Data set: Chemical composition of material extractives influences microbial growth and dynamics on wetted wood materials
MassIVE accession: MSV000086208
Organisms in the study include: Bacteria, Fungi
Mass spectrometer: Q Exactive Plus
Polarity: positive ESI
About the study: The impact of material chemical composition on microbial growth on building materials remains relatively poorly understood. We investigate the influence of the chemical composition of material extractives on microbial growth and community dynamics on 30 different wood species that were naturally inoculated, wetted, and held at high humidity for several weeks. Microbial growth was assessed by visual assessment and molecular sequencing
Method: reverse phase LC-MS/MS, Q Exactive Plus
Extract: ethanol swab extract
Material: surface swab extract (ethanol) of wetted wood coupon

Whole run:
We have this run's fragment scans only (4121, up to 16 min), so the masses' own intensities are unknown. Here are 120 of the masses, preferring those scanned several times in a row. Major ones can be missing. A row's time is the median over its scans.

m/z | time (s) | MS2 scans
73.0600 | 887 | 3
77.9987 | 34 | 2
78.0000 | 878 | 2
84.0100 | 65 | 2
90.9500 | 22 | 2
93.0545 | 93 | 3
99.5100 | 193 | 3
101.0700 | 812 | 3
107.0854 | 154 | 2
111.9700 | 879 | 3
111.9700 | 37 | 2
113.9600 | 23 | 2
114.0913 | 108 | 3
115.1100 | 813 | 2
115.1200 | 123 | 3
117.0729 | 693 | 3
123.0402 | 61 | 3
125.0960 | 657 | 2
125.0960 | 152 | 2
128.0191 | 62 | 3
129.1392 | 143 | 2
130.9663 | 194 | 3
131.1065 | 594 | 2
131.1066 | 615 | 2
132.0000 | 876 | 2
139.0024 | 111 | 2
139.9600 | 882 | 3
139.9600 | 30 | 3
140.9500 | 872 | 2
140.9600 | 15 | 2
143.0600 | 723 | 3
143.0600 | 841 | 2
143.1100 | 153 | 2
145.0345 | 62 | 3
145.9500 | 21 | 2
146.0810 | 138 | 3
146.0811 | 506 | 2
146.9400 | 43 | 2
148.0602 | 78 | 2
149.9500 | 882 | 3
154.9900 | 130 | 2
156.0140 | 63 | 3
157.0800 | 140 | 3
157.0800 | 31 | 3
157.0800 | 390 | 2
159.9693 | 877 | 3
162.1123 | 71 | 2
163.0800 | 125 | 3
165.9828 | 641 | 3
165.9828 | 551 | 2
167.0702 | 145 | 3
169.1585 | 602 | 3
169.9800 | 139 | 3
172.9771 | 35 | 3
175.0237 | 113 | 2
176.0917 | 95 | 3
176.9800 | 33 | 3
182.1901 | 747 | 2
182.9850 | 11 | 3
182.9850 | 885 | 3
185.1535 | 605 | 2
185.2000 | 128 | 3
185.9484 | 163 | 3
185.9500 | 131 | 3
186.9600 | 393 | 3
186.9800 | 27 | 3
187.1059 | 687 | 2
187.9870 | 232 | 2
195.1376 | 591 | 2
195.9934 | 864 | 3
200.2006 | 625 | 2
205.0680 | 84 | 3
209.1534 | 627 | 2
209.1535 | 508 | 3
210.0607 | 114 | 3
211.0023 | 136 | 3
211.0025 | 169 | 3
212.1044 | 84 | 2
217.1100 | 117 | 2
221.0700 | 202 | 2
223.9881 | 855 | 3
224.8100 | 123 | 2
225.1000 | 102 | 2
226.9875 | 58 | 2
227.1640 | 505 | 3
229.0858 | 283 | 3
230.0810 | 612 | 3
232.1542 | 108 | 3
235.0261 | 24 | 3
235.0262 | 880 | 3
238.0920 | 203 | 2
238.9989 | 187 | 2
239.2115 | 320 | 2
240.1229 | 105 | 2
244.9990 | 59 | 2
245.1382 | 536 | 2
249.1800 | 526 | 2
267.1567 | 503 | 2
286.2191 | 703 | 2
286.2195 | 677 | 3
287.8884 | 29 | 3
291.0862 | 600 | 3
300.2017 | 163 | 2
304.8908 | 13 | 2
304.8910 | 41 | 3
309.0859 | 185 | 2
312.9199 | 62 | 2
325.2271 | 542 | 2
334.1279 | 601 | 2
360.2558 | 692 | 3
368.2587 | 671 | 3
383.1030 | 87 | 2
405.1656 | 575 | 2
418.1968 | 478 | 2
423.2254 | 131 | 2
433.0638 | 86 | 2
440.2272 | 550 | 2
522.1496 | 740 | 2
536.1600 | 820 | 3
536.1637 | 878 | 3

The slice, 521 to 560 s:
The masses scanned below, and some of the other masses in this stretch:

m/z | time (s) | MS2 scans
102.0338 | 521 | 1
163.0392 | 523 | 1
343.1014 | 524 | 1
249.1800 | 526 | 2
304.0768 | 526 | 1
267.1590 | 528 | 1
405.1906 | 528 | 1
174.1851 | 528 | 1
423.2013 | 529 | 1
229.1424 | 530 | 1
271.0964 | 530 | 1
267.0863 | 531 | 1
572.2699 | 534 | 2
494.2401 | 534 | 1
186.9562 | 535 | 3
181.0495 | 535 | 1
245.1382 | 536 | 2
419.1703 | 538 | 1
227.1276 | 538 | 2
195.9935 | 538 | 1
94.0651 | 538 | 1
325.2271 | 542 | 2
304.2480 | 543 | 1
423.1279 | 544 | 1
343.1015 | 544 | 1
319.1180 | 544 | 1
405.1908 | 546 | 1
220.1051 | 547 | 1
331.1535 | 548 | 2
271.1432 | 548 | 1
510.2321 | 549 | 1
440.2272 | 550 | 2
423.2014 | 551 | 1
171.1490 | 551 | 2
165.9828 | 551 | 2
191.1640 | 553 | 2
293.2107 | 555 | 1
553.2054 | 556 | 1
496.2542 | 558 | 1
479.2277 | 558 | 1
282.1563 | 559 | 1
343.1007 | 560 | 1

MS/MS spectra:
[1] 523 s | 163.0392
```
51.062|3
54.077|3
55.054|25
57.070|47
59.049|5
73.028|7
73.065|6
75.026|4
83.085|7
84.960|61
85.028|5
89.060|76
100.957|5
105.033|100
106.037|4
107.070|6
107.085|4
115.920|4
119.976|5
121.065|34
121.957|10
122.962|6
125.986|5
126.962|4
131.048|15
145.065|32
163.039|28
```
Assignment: Composition C9H7O3+; not identified further. This scan alone may not settle the call.

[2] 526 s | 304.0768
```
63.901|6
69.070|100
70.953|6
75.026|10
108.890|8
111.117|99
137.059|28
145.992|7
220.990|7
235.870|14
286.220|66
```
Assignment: By mass alone: 69.070 C5H9+.

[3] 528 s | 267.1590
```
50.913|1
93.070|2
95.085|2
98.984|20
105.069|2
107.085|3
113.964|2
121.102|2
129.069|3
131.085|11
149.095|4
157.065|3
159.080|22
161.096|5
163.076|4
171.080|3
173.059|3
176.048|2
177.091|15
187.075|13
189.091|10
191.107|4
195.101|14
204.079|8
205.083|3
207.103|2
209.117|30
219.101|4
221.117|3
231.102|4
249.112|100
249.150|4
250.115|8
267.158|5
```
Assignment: Composition C15H23O4+; not identified further. This scan alone may not settle the call. Much of the strong signal is not assigned to this ion.

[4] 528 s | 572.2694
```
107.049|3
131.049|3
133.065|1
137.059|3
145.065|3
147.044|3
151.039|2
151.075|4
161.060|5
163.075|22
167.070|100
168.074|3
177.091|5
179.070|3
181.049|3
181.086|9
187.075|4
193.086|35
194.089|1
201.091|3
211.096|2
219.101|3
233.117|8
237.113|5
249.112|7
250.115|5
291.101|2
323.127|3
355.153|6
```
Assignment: [M+NH4]+ of C27H38O12; a weak lead is Ssioriside, COc1cc(CC(CO)C(COC2OCC(O)C(O)C2O)Cc2cc(OC)c(O)c(OC)c2)cc(OC)c1O or something close to it. Likely class: Lignan glycosides.
Peak assignments:
151.075: C9H11O2+
161.060: C10H9O2+
163.075: C10H11O2+
167.070: C9H11O3+
177.091: C11H13O2+
181.086: C10H13O3+
193.086: C11H13O3+
233.117: C14H17O3+
237.113: C13H17O4+
249.112: C14H17O4+

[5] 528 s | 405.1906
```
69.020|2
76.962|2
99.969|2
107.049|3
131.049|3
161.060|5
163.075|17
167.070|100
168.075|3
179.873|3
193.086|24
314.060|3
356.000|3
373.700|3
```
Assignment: C22H29O7+; most likely C22H28O7 as [M+H]+. No structure assigned.
Peak assignments:
161.060: C10H9O2+
163.075: C10H11O2+
167.070: C9H11O3+
193.086: C11H13O3+

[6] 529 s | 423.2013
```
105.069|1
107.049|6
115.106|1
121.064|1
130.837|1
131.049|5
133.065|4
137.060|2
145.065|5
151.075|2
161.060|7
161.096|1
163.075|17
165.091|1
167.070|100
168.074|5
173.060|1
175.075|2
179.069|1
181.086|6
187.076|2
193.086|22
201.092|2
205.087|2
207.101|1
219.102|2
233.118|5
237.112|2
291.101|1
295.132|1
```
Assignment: [M+H]+ of C22H30O8; best candidate, uncertain: 5,5'-Dimethoxysecoisolariciresinol, COc1cc(CC(CO)C(CO)Cc2cc(OC)c(O)c(OC)c2)cc(OC)c1O. Likely class: Dibenzylbutane lignans.
Possible structures for C22H30O8 [M+H]+ (probability):
0.56 5,5'-Dimethoxysecoisolariciresinol, COc1cc(CC(CO)C(CO)Cc2cc(OC)c(O)c(OC)c2)cc(OC)c1O
0.04 COc1cc(CC(O)C(O)CC(O)CCc2cc(OC)c(O)c(OC)c2)ccc1O
0.40 other
Peak assignments:
107.049: C7H7O+
131.049: C9H7O+
133.065: C9H9O+
145.065: C10H9O+
161.060: C10H9O2+
163.075: C10H11O2+
167.070: C9H11O3+
181.086: C10H13O3+
193.086: C11H13O3+
233.118: C14H17O3+

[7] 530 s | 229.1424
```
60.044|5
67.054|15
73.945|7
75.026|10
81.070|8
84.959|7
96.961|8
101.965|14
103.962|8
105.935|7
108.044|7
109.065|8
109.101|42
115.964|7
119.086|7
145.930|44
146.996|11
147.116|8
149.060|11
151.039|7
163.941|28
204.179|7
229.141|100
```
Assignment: Best ion formula, uncertain: C12H21O4+. This scan alone may not settle the call.

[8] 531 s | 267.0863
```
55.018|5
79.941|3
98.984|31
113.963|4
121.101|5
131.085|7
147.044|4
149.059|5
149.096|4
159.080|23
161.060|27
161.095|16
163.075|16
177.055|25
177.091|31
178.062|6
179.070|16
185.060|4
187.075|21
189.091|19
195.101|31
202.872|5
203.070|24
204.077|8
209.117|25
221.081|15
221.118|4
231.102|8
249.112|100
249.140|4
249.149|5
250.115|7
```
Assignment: C13H15O6+; most likely C13H14O6 as [M+H]+. No structure assigned.
Peak assignments:
55.018: C3H3O+
121.101: C9H13+
131.085: C10H11+
147.044: C9H7O2+
149.059: C9H9O2+
149.096: C10H13O+
159.080: C11H11O+
161.060: C10H9O2+
161.095: C11H13O+
163.075: C10H11O2+
177.055: C10H9O3+ (C3H6O3 lost)
177.091: C11H13O2+ (C2H2O4 lost)
179.070: C10H11O3+ (C3H4O3 lost)
187.075: C12H11O2+ (CH4O4 lost)
189.091: C12H13O2+ (CH2O4 lost)
195.101: C11H15O3+ (C2O3 lost)
203.070: C12H11O3+ (CH2O2 + H2O lost)
221.081: C12H13O4+ (CH2O2 lost)

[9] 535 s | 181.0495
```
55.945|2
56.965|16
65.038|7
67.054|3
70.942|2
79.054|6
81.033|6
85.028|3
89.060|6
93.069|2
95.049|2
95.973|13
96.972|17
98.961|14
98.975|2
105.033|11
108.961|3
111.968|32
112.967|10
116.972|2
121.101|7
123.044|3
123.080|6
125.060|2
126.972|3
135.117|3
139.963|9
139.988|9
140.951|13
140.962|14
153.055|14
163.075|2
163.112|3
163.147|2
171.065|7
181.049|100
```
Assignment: Best ion formula, uncertain: C9H9O4+. Another ion of the same compound would help confirm this.

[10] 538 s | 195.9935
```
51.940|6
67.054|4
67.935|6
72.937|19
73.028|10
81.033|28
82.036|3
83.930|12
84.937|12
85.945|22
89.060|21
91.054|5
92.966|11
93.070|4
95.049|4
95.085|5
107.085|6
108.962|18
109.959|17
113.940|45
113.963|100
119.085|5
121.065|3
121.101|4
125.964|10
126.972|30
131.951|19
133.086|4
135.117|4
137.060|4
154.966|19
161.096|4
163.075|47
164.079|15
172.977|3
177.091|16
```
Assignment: Likely metal adduct ion.

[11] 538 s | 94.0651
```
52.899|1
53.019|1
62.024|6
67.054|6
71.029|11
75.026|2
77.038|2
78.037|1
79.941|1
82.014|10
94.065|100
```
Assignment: Best ion formula, uncertain: C6H8N+. This spectrum alone may not be enough to confirm it.

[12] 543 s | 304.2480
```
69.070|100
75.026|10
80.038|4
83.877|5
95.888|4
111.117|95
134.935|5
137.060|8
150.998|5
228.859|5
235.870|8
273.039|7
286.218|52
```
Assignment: Best ion formula, uncertain: C16H34NO4+. Another ion of the same compound would help confirm this.
Peak assignments:
69.070: C5H9+
111.117: C8H15+
137.060: C8H9O2+

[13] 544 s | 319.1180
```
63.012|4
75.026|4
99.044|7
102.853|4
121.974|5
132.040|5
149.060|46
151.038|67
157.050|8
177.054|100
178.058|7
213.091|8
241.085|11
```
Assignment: C17H19O6+; most likely C17H18O6 as [M+H]+. No structure assigned.
Possible structures for C17H18O6 [M+H]+ (probability):
0.41 COc1cc(C(=O)C(CO)c2ccc(O)c(OC)c2)ccc1O
0.18 Erone, COc1cc(C(=O)C(CO)Oc2ccccc2OC)ccc1O
0.07 COc1ccc(C(=O)C(O)Cc2ccc(O)c(OC)c2)c(O)c1
0.04 COc1ccc(O)c(C(=O)C(CO)c2ccc(OC)c(O)c2)c1
0.30 other
Peak assignments:
99.044: C5H7O2+
149.060: C9H9O2+
151.038: C8H7O3+
157.050: C7H9O4+
177.054: C10H9O3+
213.091: C14H13O2+
241.085: C15H13O3+ (C2H6O3 lost)

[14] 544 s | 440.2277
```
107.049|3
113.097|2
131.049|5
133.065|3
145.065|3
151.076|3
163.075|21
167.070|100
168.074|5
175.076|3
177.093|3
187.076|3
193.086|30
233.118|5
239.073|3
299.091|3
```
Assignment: C22H34NO8+; most likely C22H30O8 as [M+NH4]+. No structure assigned.
Possible structures for C22H30O8 [M+NH4]+ (probability):
0.34 5,5'-Dimethoxysecoisolariciresinol, COc1cc(CC(CO)C(CO)Cc2cc(OC)c(O)c(OC)c2)cc(OC)c1O
0.05 COc1cc(CC(O)C(O)CC(O)CCc2cc(OC)c(O)c(OC)c2)ccc1O
0.61 other
Peak assignments:
131.049: C9H7O+
163.075: C10H11O2+
167.070: C9H11O3+
193.086: C11H13O3+
233.118: C14H17O3+

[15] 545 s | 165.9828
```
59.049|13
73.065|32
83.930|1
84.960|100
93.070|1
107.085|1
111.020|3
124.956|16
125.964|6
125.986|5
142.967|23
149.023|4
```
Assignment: Likely inorganic or metal-containing ion.

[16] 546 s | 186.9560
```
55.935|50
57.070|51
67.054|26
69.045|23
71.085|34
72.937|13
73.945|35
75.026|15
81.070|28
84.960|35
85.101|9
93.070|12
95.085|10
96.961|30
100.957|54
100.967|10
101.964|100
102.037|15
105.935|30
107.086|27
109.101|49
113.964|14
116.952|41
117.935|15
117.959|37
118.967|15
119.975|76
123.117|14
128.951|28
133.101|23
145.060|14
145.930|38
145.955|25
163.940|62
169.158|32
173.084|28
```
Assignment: Likely inorganic or metal-containing ion.

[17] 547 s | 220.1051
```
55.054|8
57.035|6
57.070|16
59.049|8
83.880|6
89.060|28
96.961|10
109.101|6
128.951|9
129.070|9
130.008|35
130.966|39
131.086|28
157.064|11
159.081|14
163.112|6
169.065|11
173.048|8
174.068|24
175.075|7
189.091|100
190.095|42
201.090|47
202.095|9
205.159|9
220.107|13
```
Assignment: Best ion formula, uncertain: C13H15O3+. The selected precursor is its M+1 isotope peak.

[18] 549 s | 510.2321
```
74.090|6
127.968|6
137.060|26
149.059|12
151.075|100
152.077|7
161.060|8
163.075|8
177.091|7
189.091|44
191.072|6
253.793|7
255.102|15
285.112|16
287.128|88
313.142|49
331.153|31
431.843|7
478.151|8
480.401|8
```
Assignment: [M+NH4]+ of C25H32O10; a weak lead is COc1cc(C2Oc3c(OC)cc(CCCO)cc3C2COC2OCC(O)C(O)C2O)ccc1O or something close to it. Likely class: 2-arylbenzofuran flavonoids.
Possible structures for C25H32O10 [M+NH4]+ (probability):
0.09 COc1cc(C2Oc3c(OC)cc(CCCO)cc3C2COC2OCC(O)C(O)C2O)ccc1O
0.03 COc1cc(C2Oc3c(OC)cc(CCCO)cc3C2COC2OC(CO)C(O)C2O)ccc1O
0.88 other
Peak assignments:
137.060: C8H9O2+
149.059: C9H9O2+
151.075: C9H11O2+
161.060: C10H9O2+
163.075: C10H11O2+
177.091: C11H13O2+
189.091: C12H13O2+
255.102: C16H15O3+
285.112: C17H17O4+
287.128: C17H19O4+
313.142: C19H21O4+
331.153: C19H23O5+

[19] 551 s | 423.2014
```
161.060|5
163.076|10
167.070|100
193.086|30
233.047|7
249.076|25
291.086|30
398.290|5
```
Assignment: Elutes with scan 14, and the two masses fit one molecule, C22H30O8, as [M+NH4]+ there and [M+H]+ here. [M+H]+ of C22H30O8; best candidate, uncertain: 5,5'-Dimethoxysecoisolariciresinol, COc1cc(CC(CO)C(CO)Cc2cc(OC)c(O)c(OC)c2)cc(OC)c1O.
Possible structures for C22H30O8 [M+H]+ (probability):
0.64 5,5'-Dimethoxysecoisolariciresinol, COc1cc(CC(CO)C(CO)Cc2cc(OC)c(O)c(OC)c2)cc(OC)c1O
0.36 other
Peak assignments:
161.060: C10H9O2+
163.076: C10H11O2+
167.070: C9H11O3+
193.086: C11H13O3+
233.047: C12H9O5+
249.076: C13H13O5+
291.086: C15H15O6+

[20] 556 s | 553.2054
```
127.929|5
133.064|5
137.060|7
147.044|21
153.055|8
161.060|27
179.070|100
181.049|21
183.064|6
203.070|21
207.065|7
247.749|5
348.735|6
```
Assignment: Composition C30H33O10+; not identified further.
Peak assignments:
133.064: C9H9O+
137.060: C8H9O2+
147.044: C9H7O2+
153.055: C8H9O3+
161.060: C10H9O2+
179.070: C10H11O3+
181.049: C9H9O4+
183.064: C9H11O4+
203.070: C12H11O3+
207.065: C11H11O4+

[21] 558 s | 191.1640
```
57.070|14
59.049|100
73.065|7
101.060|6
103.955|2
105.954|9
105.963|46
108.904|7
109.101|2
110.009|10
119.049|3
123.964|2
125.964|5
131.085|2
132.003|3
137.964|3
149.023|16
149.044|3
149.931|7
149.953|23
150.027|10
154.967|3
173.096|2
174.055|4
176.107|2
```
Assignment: C10H23O3+; most likely C10H22O3 as [M+H]+. No structure assigned. Likely class: Organooxygen compounds.
Possible structures for C10H22O3 [M+H]+ (probability):
0.20 1-(1-butoxypropan-2-yloxy)propan-2-ol, CCCCOCC(C)OCC(C)O
0.04 2-(2-butoxypropoxy)propan-1-ol, CCCCOC(C)COC(C)CO
0.76 other
Peak assignments:
57.070: C4H9+
59.049: C3H7O+
73.065: C4H9O+
101.060: C5H9O2+

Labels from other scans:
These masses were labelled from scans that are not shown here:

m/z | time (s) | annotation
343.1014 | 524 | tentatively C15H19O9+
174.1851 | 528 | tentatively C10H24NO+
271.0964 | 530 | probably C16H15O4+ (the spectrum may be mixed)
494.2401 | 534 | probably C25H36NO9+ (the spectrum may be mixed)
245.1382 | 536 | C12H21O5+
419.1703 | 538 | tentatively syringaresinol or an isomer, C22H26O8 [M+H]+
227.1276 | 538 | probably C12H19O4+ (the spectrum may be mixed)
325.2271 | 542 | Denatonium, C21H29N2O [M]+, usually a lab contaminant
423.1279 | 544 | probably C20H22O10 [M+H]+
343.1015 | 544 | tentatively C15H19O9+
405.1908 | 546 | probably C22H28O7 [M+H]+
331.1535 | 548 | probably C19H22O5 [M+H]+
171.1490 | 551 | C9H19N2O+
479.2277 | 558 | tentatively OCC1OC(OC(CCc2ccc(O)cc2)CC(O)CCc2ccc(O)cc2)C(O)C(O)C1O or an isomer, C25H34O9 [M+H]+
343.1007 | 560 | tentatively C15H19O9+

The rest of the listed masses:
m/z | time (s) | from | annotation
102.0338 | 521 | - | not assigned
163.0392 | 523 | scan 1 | probably C9H7O3+
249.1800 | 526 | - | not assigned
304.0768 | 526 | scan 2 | not assigned
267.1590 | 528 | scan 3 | probably C15H23O4+ (the spectrum may be mixed)
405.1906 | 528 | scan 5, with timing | probably [M+H-H2O]+ of the molecule that gives 423.2013 (tentatively 5,5'-Dimethoxysecoisolariciresinol)
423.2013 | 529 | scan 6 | tentatively 5,5'-Dimethoxysecoisolariciresinol, C22H30O8 [M+H]+
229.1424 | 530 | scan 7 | tentatively C12H21O4+
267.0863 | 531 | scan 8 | probably C13H14O6 [M+H]+
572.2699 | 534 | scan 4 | tentatively Ssioriside or an isomer, C27H38O12 [M+NH4]+
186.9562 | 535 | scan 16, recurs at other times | probably an inorganic or metal-containing ion (perhaps background, or a peak's tail)
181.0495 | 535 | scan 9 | tentatively C9H9O4+
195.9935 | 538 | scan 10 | probably a metal adduct ion
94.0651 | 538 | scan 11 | tentatively C6H8N+
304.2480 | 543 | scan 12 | tentatively C16H34NO4+
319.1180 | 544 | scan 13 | probably C17H18O6 [M+H]+
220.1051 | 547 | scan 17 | perhaps an isotope peak of C13H15O3+
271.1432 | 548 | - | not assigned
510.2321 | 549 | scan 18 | tentatively COc1cc(C2Oc3c(OC)cc(CCCO)cc3C2COC2OCC(O)C(O)C2O)ccc1O or an isomer, C25H32O10 [M+NH4]+
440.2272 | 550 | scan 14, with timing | probably [M+NH4]+ of the molecule that gives 423.2014 (tentatively 5,5'-Dimethoxysecoisolariciresinol)
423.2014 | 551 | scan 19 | tentatively 5,5'-Dimethoxysecoisolariciresinol, C22H30O8 [M+H]+
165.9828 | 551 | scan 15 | probably an inorganic or metal-containing ion
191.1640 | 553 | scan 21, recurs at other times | probably C10H22O3 [M+H]+ (perhaps background, or a peak's tail)
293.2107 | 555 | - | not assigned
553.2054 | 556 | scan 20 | C30H33O10+
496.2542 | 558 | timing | probably [M+NH4]+ of the molecule that gives 479.2277 (C25H34O9)
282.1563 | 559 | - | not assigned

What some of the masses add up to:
- At 529 s, 2 masses probably come from one molecule, tentatively 5,5'-Dimethoxysecoisolariciresinol (C22H30O8): 423.2013 [M+H]+ and 405.1906 [M+H-H2O]+.
- At 551 s, 2 masses probably come from one molecule, tentatively 5,5'-Dimethoxysecoisolariciresinol (C22H30O8): 423.2014 [M+H]+ and 440.2272 [M+NH4]+.
- At 558 s, 2 masses probably come from one molecule, tentatively OCC1OC(OC(CCc2ccc(O)cc2)CC(O)CCc2ccc(O)cc2)C(O)C(O)C1O or an isomer (C25H34O9): 479.2277 [M+H]+ and 496.2542 [M+NH4]+.